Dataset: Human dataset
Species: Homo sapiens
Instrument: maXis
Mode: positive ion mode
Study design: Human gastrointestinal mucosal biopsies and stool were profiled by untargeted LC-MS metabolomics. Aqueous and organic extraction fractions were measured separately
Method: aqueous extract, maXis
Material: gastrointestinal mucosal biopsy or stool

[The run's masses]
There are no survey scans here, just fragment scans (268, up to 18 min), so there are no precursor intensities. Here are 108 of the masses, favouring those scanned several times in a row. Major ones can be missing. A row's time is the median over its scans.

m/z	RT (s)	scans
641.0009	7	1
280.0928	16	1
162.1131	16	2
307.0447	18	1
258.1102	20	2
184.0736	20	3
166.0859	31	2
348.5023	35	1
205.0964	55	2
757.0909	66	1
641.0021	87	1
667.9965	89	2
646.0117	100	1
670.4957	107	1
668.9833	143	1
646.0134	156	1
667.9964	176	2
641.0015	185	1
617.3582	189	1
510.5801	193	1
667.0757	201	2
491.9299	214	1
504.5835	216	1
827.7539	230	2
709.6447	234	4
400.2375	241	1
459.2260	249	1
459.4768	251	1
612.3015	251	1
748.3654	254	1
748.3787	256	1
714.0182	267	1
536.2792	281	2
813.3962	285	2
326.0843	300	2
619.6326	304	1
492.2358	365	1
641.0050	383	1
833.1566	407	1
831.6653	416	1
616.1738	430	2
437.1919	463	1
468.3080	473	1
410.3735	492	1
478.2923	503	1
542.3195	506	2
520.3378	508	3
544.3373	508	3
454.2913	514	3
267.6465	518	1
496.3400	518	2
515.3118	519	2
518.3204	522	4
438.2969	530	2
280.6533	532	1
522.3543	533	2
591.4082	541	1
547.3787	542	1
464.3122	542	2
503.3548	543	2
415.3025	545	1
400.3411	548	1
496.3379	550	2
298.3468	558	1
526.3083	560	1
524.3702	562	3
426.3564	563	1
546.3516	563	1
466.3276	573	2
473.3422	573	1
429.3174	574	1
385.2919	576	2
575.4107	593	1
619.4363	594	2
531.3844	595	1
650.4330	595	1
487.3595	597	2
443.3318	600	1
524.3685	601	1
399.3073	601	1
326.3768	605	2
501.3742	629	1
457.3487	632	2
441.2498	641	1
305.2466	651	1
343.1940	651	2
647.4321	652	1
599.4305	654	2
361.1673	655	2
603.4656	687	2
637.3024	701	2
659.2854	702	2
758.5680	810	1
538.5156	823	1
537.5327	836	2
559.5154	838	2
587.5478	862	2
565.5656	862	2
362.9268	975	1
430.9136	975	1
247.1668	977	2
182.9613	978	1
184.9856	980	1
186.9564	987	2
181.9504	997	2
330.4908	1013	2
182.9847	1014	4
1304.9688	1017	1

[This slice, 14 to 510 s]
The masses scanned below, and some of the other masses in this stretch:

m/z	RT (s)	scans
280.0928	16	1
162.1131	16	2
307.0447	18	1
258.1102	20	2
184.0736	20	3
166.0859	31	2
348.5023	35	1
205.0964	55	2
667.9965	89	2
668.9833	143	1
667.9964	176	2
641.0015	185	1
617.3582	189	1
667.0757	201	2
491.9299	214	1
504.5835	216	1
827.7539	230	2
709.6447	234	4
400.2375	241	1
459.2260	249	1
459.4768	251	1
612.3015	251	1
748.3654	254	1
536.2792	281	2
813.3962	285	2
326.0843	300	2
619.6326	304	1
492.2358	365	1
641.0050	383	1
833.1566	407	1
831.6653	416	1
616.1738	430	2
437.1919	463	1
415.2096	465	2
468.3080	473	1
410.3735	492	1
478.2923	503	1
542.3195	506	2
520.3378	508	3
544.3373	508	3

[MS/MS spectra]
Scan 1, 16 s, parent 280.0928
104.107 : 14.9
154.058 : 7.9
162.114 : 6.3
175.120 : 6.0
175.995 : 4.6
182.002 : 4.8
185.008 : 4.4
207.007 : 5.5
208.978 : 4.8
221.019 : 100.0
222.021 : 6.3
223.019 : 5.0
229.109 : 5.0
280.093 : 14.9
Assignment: [M+Na]+ of C8H20NO6P; best candidate, uncertain: Glycero-3-phosphocholine, C[N+](C)(C)CCOP(=O)([O-])OCC(O)CO. (p = 0.58).
Ranked candidates for C8H20NO6P [M+Na]+:
Glycero-3-phosphocholine, C[N+](C)(C)CCOP(=O)([O-])OCC(O)CO 0.58
beta-glycerylphosphocholine, C[N+](C)(C)CCOP(=O)([O-])OC(CO)CO 0.12
other 0.30
Annotated peaks:
104.107 C5H14NO+
221.019 C5H11NaO6P+
280.093 precursor

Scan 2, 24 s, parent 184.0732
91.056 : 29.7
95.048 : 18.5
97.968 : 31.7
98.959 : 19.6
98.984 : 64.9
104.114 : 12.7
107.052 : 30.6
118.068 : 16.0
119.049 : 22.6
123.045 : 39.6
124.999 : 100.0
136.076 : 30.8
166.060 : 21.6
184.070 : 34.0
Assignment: Ion formula probably C5H15NO4P+. May be an in-source fragment. Some main peaks are unassigned, so the spectrum may be mixed.

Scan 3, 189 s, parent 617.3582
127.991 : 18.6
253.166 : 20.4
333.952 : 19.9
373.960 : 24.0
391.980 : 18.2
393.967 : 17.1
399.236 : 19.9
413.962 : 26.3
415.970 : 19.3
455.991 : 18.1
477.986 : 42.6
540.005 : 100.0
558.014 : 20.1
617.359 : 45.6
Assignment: Ion formula probably C26H49N8O9+. A better scan would help confirm this. Some main peaks are unassigned, so the spectrum may be mixed.

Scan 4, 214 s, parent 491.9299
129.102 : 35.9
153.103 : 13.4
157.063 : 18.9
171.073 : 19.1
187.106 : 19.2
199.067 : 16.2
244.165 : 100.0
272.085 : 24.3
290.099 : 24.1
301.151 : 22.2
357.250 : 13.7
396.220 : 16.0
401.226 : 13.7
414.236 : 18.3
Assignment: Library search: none. Formula: undetermined. Low-mass fragments fit 153.103 C8H13N2O+.

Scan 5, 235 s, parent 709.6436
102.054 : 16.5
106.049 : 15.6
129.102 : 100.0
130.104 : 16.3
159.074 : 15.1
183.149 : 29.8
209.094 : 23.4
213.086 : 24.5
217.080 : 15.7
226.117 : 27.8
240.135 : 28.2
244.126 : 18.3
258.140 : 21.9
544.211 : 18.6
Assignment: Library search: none. Formula: undetermined. Low-mass fragments fit 106.049 C3H8NO3+, 102.054 C4H8NO2+.

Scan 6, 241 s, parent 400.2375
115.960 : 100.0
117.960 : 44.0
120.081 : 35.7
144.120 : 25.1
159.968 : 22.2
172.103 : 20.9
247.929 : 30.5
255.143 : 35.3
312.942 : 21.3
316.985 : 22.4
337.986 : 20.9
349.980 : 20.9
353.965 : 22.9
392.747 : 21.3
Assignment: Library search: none. Formula: undetermined. Low-mass fragments fit 120.081 C8H10N+. Often a marker: 120.081 (phenylalanine immonium); isomers are possible.

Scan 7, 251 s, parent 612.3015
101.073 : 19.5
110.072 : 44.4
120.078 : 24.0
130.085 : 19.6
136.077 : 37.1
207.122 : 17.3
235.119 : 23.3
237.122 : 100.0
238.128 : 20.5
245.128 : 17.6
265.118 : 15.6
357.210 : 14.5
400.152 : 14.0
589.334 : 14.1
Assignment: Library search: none. Formula: undetermined.

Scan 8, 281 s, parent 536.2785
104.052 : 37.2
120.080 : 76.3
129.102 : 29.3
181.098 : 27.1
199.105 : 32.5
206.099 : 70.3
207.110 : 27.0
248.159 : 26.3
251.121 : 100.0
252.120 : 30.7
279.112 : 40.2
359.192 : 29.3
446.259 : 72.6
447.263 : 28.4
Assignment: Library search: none. Formula: undetermined. Low-mass fragments fit 120.080 C8H10N+. Often a marker: 120.080 (phenylalanine immonium); isomers are possible.

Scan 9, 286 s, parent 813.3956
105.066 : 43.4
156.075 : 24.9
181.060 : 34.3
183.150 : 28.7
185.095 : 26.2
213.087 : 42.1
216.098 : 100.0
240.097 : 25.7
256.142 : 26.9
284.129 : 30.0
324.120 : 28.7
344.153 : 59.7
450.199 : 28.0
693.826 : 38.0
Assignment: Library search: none. Formula: undetermined.

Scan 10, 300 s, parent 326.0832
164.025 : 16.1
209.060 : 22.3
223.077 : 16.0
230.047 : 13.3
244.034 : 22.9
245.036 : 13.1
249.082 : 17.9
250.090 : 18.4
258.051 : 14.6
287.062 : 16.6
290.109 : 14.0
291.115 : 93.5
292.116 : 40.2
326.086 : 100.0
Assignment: [M+H]+ of C18H13ClFN3; best candidate, uncertain: Midazolam, Cc1ncc2n1-c1ccc(Cl)cc1C(c1ccccc1F)=NC2. (p = 0.58).
Ranked candidates for C18H13ClFN3 [M+H]+:
Midazolam, Cc1ncc2n1-c1ccc(Cl)cc1C(c1ccccc1F)=NC2 0.58
other 0.42
Annotated peaks:
230.047 C12H9ClN3+
244.034 C14H8ClFN+
249.082 C16H10FN2+
290.109 C18H13FN3+
326.086 precursor

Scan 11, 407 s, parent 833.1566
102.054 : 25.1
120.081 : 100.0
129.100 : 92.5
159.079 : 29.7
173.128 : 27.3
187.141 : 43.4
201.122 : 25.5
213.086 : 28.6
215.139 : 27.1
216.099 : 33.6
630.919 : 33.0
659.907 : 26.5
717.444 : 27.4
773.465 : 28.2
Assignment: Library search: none. Formula: undetermined. Low-mass fragments fit 120.081 C8H10N+, 102.054 C4H8NO2+. Often a marker: 120.081 (phenylalanine immonium); isomers are possible.

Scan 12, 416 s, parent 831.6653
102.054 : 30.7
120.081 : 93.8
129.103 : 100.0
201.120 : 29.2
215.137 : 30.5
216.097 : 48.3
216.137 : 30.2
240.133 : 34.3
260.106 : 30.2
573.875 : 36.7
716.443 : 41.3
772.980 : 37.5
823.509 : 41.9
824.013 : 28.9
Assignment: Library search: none. Formula: undetermined. Low-mass fragments fit 129.103 C6H13N2O+, 120.081 C8H10N+, 102.054 C4H8NO2+. Often a marker: 120.081 (phenylalanine immonium); isomers are possible.

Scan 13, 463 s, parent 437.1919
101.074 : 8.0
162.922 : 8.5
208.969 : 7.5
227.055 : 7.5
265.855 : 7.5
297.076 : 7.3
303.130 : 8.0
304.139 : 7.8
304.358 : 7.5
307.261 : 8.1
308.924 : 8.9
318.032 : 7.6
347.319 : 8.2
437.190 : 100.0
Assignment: Ion formula probably C24H30NaO6+. A better scan would help confirm this.

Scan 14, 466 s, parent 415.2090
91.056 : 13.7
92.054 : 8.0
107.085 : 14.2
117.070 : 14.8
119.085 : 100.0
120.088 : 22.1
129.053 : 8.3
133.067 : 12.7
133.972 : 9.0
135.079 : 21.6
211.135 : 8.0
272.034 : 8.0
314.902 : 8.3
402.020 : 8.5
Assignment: [M+Na]+ of C22H32O6; a weak lead is CC(=O)OCC(=CC(=O)O)CCC1C(C=O)=CC(O)C2C(C)(C)CCCC12C or something close to it. A better scan would help confirm this. (p = 0.60).
Ranked candidates for C22H32O6 [M+Na]+:
CC(=O)OCC(=CC(=O)O)CCC1C(C=O)=CC(O)C2C(C)(C)CCCC12C 0.36
other 0.64
Annotated peaks:
107.085 C8H11+
117.070 C9H9+
119.085 C9H11+
129.053 C6H9O3+
135.079 C9H11O+

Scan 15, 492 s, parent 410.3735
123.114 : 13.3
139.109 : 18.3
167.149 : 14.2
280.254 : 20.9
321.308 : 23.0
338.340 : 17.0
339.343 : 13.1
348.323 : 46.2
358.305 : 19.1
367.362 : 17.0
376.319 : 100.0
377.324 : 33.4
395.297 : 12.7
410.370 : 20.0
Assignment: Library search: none. Formula: undetermined.

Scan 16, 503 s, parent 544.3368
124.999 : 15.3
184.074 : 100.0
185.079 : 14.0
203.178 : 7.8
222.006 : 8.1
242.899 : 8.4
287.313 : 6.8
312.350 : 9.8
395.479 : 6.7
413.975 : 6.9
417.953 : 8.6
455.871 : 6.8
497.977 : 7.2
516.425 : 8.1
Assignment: Likely formula C28H50NO7P ([M+H]+, ion C28H51NO7P+). (p = 0.76). Class: Glycerophospholipids.
Annotated peaks:
124.999 C2H6O4P+
203.178 C15H23+

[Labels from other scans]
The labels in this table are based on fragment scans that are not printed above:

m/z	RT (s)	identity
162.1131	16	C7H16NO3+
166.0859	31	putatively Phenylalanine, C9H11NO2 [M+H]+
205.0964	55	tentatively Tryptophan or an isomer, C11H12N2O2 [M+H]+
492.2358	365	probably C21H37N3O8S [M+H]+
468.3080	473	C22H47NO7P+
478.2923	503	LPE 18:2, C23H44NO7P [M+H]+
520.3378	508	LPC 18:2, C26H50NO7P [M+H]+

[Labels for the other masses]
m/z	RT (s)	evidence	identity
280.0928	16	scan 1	tentatively Glycero-3-phosphocholine, C8H20NO6P [M+Na]+
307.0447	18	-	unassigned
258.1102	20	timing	probably [M+H]+ of the molecule that gives 280.0928 (tentatively Glycero-3-phosphocholine)
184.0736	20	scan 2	tentatively C5H15NO4P+ (the spectrum may be mixed)
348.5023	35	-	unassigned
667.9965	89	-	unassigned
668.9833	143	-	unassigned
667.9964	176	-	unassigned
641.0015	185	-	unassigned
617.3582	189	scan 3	tentatively C26H49N8O9+ (the spectrum may be mixed)
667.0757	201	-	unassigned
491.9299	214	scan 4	unassigned
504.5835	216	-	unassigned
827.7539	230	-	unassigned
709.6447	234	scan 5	unassigned
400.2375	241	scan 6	unassigned
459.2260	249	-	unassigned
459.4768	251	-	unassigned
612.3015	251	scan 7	unassigned
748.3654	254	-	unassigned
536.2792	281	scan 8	unassigned
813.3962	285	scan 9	unassigned
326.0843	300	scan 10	tentatively Midazolam, C18H13ClFN3 [M+H]+
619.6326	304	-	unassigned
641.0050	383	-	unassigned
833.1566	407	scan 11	unassigned
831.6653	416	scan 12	unassigned
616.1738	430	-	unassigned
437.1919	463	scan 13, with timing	tentatively C24H30NaO6+, though it may just be [M+2Na-H]+ of the molecule that gives 415.2096 (C22H32O6)
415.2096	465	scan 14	tentatively CC(=O)OCC(=CC(=O)O)CCC1C(C=O)=CC(O)C2C(C)(C)CCCC12C or an isomer, C22H32O6 [M+Na]+
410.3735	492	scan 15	unassigned
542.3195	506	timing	probably [M+Na]+ of the molecule that gives 520.3378 (LPC 18:2)
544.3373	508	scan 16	probably C28H50NO7P [M+H]+

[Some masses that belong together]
- At 16 s, 2 masses probably come from one molecule, tentatively Glycero-3-phosphocholine (C8H20NO6P): 280.0928 [M+Na]+ and 258.1102 [M+H]+.
- At 508 s, 2 masses probably come from one molecule, LPC 18:2 (C26H50NO7P): 520.3378 [M+H]+ and 542.3195 [M+Na]+.